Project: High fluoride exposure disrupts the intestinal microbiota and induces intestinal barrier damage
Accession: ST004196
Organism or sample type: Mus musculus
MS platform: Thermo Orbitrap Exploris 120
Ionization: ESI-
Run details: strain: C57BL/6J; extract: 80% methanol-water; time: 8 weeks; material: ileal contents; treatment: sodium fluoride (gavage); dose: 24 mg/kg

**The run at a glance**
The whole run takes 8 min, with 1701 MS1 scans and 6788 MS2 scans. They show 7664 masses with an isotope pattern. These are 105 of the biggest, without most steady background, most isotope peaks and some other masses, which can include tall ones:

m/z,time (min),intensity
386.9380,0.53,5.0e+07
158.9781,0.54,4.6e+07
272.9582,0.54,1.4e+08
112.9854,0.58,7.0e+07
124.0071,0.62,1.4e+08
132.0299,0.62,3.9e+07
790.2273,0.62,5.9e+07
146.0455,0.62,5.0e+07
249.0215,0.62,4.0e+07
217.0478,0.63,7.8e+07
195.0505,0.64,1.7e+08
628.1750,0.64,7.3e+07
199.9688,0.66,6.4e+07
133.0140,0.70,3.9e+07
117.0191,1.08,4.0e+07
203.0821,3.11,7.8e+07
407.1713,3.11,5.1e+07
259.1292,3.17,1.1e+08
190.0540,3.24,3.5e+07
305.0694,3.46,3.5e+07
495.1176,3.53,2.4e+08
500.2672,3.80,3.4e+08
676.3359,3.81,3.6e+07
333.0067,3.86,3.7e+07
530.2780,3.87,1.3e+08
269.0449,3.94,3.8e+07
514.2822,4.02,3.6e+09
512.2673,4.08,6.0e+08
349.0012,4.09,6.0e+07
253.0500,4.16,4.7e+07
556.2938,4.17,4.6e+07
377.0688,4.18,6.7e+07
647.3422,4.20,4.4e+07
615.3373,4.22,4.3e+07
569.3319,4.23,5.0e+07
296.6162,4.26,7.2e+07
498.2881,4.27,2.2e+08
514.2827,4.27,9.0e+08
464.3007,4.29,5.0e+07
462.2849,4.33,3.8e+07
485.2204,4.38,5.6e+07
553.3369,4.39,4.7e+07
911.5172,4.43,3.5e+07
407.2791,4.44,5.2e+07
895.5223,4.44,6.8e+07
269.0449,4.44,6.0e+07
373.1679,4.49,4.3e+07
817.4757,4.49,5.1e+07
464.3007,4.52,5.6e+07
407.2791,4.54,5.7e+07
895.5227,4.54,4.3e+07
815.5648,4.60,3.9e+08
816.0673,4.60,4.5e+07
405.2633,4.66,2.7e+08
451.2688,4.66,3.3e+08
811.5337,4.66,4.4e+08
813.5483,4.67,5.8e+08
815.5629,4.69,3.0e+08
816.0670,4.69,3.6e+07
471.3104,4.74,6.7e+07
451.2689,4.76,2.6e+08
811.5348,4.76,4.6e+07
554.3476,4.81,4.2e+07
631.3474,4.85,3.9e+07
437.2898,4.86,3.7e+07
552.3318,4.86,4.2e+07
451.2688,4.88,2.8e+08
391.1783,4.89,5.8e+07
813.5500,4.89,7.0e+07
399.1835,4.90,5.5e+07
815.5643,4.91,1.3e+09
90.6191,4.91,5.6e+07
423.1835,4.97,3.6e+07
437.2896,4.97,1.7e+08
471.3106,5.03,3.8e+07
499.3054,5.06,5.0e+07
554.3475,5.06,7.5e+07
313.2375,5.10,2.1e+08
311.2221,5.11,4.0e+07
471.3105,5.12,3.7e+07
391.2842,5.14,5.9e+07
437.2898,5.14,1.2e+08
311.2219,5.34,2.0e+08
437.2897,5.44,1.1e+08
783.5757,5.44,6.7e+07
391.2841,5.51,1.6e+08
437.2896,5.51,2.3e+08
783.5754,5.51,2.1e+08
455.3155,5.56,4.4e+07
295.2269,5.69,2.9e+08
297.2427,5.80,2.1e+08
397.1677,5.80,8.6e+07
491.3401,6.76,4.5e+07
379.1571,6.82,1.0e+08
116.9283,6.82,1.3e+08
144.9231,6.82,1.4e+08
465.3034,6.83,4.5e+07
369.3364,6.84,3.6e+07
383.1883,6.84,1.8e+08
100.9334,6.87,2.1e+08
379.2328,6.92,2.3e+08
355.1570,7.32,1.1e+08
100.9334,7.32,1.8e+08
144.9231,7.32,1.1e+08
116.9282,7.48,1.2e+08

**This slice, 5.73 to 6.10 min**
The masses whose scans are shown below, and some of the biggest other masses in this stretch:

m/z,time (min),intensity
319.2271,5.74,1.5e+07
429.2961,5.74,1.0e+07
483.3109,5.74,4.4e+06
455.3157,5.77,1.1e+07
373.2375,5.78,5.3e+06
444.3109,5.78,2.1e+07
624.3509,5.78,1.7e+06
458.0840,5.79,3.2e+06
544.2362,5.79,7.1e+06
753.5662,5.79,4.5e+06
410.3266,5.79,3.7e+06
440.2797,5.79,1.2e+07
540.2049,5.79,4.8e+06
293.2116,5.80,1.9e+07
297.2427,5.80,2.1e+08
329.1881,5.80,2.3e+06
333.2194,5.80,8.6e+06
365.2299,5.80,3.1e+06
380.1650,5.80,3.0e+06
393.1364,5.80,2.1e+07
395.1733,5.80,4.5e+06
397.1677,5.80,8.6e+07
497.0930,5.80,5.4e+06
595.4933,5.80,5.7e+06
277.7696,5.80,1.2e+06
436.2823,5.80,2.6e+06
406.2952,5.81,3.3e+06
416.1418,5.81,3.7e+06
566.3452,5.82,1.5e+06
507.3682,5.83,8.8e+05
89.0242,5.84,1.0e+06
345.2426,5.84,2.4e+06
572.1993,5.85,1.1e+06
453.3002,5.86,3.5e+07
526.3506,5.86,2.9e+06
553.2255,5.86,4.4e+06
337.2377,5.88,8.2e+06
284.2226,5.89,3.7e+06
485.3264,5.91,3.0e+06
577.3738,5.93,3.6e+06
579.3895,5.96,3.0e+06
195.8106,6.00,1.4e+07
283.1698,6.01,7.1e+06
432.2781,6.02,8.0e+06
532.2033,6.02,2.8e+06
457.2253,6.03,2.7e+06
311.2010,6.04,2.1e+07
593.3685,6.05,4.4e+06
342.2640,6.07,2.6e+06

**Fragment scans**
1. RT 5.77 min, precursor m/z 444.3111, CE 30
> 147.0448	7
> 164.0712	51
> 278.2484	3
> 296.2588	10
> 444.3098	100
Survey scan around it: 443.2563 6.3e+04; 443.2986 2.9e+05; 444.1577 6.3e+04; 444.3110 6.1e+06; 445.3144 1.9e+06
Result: Likely formula C27H43NO4 ([M-H]-, ion C27H42NO4-). Likely class: Carboxylic acids and derivatives.
Annotated peaks: 444.3098 = C27H42NO4- (precursor) | 296.2588 = C18H34NO2- | 278.2484 = C18H32NO- | 164.0712 = C9H10NO2- | 147.0448 = C9H7O2-

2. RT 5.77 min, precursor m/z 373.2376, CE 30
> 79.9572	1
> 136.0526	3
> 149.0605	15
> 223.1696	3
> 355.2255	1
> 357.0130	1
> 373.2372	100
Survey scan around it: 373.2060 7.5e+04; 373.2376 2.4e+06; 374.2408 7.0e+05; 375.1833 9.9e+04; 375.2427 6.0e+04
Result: Tentatively CC(=CCCC1(C)CCc2cc(O)c(C)c(C)c2O1)CCCC(C)C(=O)O (C23H34O4, [M-H]-).
Possible structures for C23H34O4 [M-H]- (probability): CC(=CCCC1(C)CCc2cc(O)c(C)c(C)c2O1)CCCC(C)C(=O)O 0.53 | none of these 0.47
Annotated peaks: 373.2372 = C23H33O4- (precursor) | 223.1696 = C14H23O2- | 149.0605 = C9H9O2- | 136.0526 = C8H8O2-•

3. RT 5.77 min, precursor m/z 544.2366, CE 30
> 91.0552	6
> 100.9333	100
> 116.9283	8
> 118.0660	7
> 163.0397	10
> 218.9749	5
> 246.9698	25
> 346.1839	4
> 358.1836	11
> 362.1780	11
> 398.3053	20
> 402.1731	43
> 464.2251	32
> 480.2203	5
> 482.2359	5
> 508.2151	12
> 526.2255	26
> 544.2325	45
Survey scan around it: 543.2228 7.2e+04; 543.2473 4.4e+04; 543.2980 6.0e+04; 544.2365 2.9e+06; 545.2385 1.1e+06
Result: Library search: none. Formula: undetermined. Mass differences fit H2O to 526.2255, 2 H2O to 508.2151. Low-mass fragments fit 118.0660 C8H8N-, 91.0552 C7H7-.

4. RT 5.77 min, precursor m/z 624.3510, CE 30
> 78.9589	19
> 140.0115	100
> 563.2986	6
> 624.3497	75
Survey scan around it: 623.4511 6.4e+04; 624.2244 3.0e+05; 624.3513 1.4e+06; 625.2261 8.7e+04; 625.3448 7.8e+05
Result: Best ion formula, uncertain: C29H55NO11P-.
Annotated peaks: 624.3497 = C29H55NO11P- (precursor) | 563.2986 = C27H48O10P- | 140.0115 = C2H7NO4P- | 78.9589 = O3P-

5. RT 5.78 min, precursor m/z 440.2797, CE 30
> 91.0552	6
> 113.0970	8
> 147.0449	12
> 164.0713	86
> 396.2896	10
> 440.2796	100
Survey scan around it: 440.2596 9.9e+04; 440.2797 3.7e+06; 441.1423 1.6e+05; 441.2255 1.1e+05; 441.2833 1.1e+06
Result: Likely formula C27H39NO4 ([M-H]-, ion C27H38NO4-).
Annotated peaks: 440.2796 = C27H38NO4- (precursor) | 396.2896 = C26H38NO2- | 164.0713 = C9H10NO2- | 147.0449 = C9H7O2- | 113.0970 = C7H13O- | 91.0552 = C7H7-

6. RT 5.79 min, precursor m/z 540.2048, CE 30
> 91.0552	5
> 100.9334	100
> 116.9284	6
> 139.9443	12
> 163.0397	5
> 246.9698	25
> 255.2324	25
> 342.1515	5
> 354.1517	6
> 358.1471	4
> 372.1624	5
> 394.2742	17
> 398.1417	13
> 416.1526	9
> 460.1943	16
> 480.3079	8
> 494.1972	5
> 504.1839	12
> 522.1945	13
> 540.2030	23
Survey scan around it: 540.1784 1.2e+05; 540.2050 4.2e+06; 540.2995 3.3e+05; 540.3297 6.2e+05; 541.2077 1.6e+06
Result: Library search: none. Formula: undetermined. Mass differences fit H2O to 522.1945, 2 H2O to 504.1839. Low-mass fragments fit 91.0552 C7H7-.

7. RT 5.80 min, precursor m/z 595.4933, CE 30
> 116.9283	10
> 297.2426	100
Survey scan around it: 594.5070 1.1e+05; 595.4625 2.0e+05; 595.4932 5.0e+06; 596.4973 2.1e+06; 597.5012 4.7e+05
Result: Ion formula C36H67O6-; adduct and structure open.
Annotated peaks: 297.2426 = C18H33O3-

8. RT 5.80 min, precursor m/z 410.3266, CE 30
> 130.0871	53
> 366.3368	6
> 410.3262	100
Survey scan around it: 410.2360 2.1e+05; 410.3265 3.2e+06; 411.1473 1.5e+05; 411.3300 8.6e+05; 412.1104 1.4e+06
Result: Likely formula C24H45NO4 ([M-H]-, ion C24H44NO4-).
Annotated peaks: 410.3262 = C24H44NO4- (precursor) | 366.3368 = C23H44NO2- | 130.0871 = C6H12NO2-

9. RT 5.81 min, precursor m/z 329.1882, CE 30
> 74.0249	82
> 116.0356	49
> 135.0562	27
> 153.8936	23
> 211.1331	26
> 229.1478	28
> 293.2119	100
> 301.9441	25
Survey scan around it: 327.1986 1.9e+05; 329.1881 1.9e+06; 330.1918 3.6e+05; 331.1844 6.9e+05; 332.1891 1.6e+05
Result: Ion formula C18H30ClO3-; adduct and structure open. Another ion of the same compound would help confirm this.

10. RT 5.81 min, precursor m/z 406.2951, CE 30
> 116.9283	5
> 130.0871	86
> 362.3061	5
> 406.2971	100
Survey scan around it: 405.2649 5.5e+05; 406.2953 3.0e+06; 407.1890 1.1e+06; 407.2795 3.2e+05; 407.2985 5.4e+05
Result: Likely formula C24H41NO4 ([M-H]-, ion C24H40NO4-). Likely class: Carboxylic acids and derivatives.
Annotated peaks: 406.2971 = C24H40NO4- (precursor) | 362.3061 = C23H40NO2- | 130.0871 = C6H12NO2-

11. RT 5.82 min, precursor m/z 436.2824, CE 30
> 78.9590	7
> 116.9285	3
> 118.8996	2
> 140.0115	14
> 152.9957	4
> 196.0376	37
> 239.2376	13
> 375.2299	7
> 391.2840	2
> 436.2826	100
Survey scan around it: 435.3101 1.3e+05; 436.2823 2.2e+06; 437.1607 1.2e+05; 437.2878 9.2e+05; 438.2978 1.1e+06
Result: Ion formula C21H43NO6P-; adduct and structure open. Likely class: Glycerophospholipids.
Annotated peaks: 436.2826 = C21H43NO6P- (precursor) | 375.2299 = C19H36O5P- | 239.2376 = C16H31O- | 196.0376 = C5H11NO5P- | 152.9957 = C3H6O5P- | 140.0115 = C2H7NO4P- | 78.9590 = O3P-

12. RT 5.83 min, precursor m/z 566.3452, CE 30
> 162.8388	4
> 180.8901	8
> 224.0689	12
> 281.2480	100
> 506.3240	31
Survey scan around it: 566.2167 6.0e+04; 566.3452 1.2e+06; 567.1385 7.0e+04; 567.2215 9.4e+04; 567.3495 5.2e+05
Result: LPC 18:1, C26H52NO7P, [M+HCOO]-; lysophosphatidylcholine by its class-specific fragments.
Annotated peaks: 506.3240 = C25H49NO7P- | 281.2480 = C18H33O2- | 224.0689 = C7H15NO5P-

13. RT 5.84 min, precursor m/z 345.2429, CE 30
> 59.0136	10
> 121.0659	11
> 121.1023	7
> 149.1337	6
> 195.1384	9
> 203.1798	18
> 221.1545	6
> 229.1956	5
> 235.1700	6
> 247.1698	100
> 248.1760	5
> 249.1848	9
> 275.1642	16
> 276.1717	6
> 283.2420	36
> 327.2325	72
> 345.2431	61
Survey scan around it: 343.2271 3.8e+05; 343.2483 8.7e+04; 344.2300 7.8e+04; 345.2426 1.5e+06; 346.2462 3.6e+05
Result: Lipid FA 22:5;O (C22H34O3, [M-H]-); chains and positions are not fixed.
Annotated peaks: 345.2431 = C22H33O3- (precursor) | 327.2325 = C22H31O2- | 283.2420 = C21H31- | 275.1642 = C17H23O3- | 249.1848 = C16H25O2- | 247.1698 = C16H23O2- | 235.1700 = C15H23O2- | 229.1956 = C17H25- | 221.1545 = C14H21O2- | 203.1798 = C15H23- | 195.1384 = C12H19O2- | 149.1337 = C11H17- | 121.1023 = C9H13- | 121.0659 = C8H9O- | 59.0136 = C2H3O2-

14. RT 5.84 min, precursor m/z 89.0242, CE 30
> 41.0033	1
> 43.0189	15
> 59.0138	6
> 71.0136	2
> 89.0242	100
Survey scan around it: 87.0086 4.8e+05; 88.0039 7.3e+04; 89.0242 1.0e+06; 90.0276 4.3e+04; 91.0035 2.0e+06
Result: Ion formula C3H5O3-; adduct and structure open.
Annotated peaks: 89.0242 = C3H5O3- (precursor) | 71.0136 = C3H3O2- | 59.0138 = C2H3O2- | 43.0189 = C2H3O- | 41.0033 = C2HO-

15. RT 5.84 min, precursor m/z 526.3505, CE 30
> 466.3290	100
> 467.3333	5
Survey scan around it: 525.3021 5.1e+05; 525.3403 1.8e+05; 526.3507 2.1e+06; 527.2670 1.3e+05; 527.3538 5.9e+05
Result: Best ion formula, uncertain: C25H53NO8P-.
Annotated peaks: 466.3290 = C23H49NO6P-

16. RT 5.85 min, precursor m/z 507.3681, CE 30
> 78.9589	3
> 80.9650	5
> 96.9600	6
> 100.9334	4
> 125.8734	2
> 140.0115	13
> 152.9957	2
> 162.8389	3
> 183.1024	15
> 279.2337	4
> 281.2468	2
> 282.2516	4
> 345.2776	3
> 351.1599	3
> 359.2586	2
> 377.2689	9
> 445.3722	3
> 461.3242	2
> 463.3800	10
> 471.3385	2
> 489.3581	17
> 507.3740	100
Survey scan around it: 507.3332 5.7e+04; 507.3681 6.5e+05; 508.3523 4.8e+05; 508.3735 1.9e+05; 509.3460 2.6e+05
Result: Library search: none. Formula: undetermined. Mass differences fit H2O to 489.3581.

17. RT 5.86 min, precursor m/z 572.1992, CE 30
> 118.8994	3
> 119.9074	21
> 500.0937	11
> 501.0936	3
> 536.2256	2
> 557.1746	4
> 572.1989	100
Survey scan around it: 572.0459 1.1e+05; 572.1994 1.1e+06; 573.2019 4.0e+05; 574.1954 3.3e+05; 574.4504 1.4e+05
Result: Ion formula C30H31ClN7OS-; adduct and structure open.

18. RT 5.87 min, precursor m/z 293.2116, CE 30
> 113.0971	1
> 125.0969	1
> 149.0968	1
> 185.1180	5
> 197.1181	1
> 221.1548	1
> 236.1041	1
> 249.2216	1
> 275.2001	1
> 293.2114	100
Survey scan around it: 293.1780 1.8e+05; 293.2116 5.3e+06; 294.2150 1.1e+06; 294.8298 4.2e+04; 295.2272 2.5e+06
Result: Ion formula C18H29O3-; adduct and structure open.
Annotated peaks: 293.2114 = C18H29O3- (precursor) | 275.2001 = C18H27O2- | 249.2216 = C17H29O- | 221.1548 = C14H21O2- | 197.1181 = C11H17O3- | 185.1180 = C10H17O3- | 149.0968 = C10H13O- | 125.0969 = C8H13O- | 113.0971 = C7H13O-

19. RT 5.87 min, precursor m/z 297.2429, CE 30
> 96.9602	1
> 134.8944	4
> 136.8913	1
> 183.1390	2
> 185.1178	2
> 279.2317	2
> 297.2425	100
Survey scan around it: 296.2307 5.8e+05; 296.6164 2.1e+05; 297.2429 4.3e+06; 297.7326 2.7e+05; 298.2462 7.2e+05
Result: Ion formula C18H33O3-; adduct and structure open.

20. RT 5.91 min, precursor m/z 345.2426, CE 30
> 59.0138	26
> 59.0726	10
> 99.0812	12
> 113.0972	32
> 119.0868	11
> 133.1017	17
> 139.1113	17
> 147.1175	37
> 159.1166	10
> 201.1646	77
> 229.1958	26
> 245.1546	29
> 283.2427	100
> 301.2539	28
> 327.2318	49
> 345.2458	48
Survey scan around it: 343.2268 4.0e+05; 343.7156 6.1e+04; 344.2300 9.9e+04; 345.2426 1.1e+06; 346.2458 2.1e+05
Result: Likely formula C22H34O3 ([M-H]-, ion C22H33O3-).
Annotated peaks: 345.2458 = C22H33O3- (precursor) | 327.2318 = C22H31O2- | 301.2539 = C21H33O- | 283.2427 = C21H31- | 245.1546 = C16H21O2- | 229.1958 = C17H25- | 201.1646 = C15H21- | 147.1175 = C11H15- | 133.1017 = C10H13- | 119.0868 = C9H11- | 113.0972 = C7H13O- | 99.0812 = C6H11O- | 59.0138 = C2H3O2-

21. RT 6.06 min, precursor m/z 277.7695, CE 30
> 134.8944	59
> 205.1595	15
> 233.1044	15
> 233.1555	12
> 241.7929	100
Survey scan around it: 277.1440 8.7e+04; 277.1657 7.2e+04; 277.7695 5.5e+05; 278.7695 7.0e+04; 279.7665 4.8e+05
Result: Likely inorganic or metal-containing ion.

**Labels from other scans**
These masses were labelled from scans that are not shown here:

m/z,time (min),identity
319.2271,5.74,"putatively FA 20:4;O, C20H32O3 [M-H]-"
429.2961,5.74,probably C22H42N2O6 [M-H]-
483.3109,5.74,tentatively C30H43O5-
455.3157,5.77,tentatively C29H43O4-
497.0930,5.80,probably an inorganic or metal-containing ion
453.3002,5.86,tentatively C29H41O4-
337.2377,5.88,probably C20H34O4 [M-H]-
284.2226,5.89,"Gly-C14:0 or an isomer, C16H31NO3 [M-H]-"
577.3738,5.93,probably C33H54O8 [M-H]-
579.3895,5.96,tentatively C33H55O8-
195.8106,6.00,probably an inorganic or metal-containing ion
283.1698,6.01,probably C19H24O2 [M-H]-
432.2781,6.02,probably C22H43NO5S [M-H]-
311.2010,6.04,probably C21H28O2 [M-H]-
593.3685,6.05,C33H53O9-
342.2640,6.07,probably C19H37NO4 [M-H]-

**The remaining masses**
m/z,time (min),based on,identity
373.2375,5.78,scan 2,"tentatively CC(=CCCC1(C)CCc2cc(O)c(C)c(C)c2O1)CCCC(C)C(=O)O, C23H34O4 [M-H]-"
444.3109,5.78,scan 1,probably C27H43NO4 [M-H]-
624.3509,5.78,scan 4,tentatively C29H55NO11P-
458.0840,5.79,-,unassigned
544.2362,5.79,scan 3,unassigned
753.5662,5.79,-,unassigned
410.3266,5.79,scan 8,probably C24H45NO4 [M-H]-
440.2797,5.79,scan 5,probably C27H39NO4 [M-H]-
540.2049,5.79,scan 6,unassigned
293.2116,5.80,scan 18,C18H29O3-
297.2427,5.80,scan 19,"probably C18H33O3-, which with 333.2194, 365.2299 and 595.4933 fits [M-H]- of C18H34O3"
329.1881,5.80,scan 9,probably C18H30ClO3-
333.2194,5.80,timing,probably [M+Cl]- of the molecule that gives 297.2427 (C18H34O3)
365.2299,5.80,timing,probably [M-H+HCOONa]- of the molecule that gives 297.2427 (C18H34O3)
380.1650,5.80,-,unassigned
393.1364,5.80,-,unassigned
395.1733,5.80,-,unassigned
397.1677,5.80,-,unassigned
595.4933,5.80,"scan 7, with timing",probably [2M-H]- of the molecule that gives 297.2427 (C18H34O3)
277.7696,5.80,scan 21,probably an inorganic or metal-containing ion
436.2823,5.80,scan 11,C21H43NO6P-
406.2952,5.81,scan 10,probably C24H41NO4 [M-H]-
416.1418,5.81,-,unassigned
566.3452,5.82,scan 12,"LPC 18:1, C26H52NO7P [M+HCOO]-"
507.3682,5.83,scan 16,unassigned
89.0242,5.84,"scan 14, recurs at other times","C3H5O3- (perhaps background, or a peak's tail)"
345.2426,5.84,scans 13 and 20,"FA 22:5;O, C22H34O3 [M-H]-"
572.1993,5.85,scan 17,probably C30H31ClN7OS-
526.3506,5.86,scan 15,tentatively C25H53NO8P-
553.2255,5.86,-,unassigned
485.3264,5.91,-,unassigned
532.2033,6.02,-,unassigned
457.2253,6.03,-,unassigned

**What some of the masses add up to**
- At 5.80 min, 4 masses probably come from one molecule, C18H34O3: 297.2427 [M-H]-, 333.2194 [M+Cl]-, 365.2299 [M-H+HCOONa]- and 595.4933 [2M-H]-.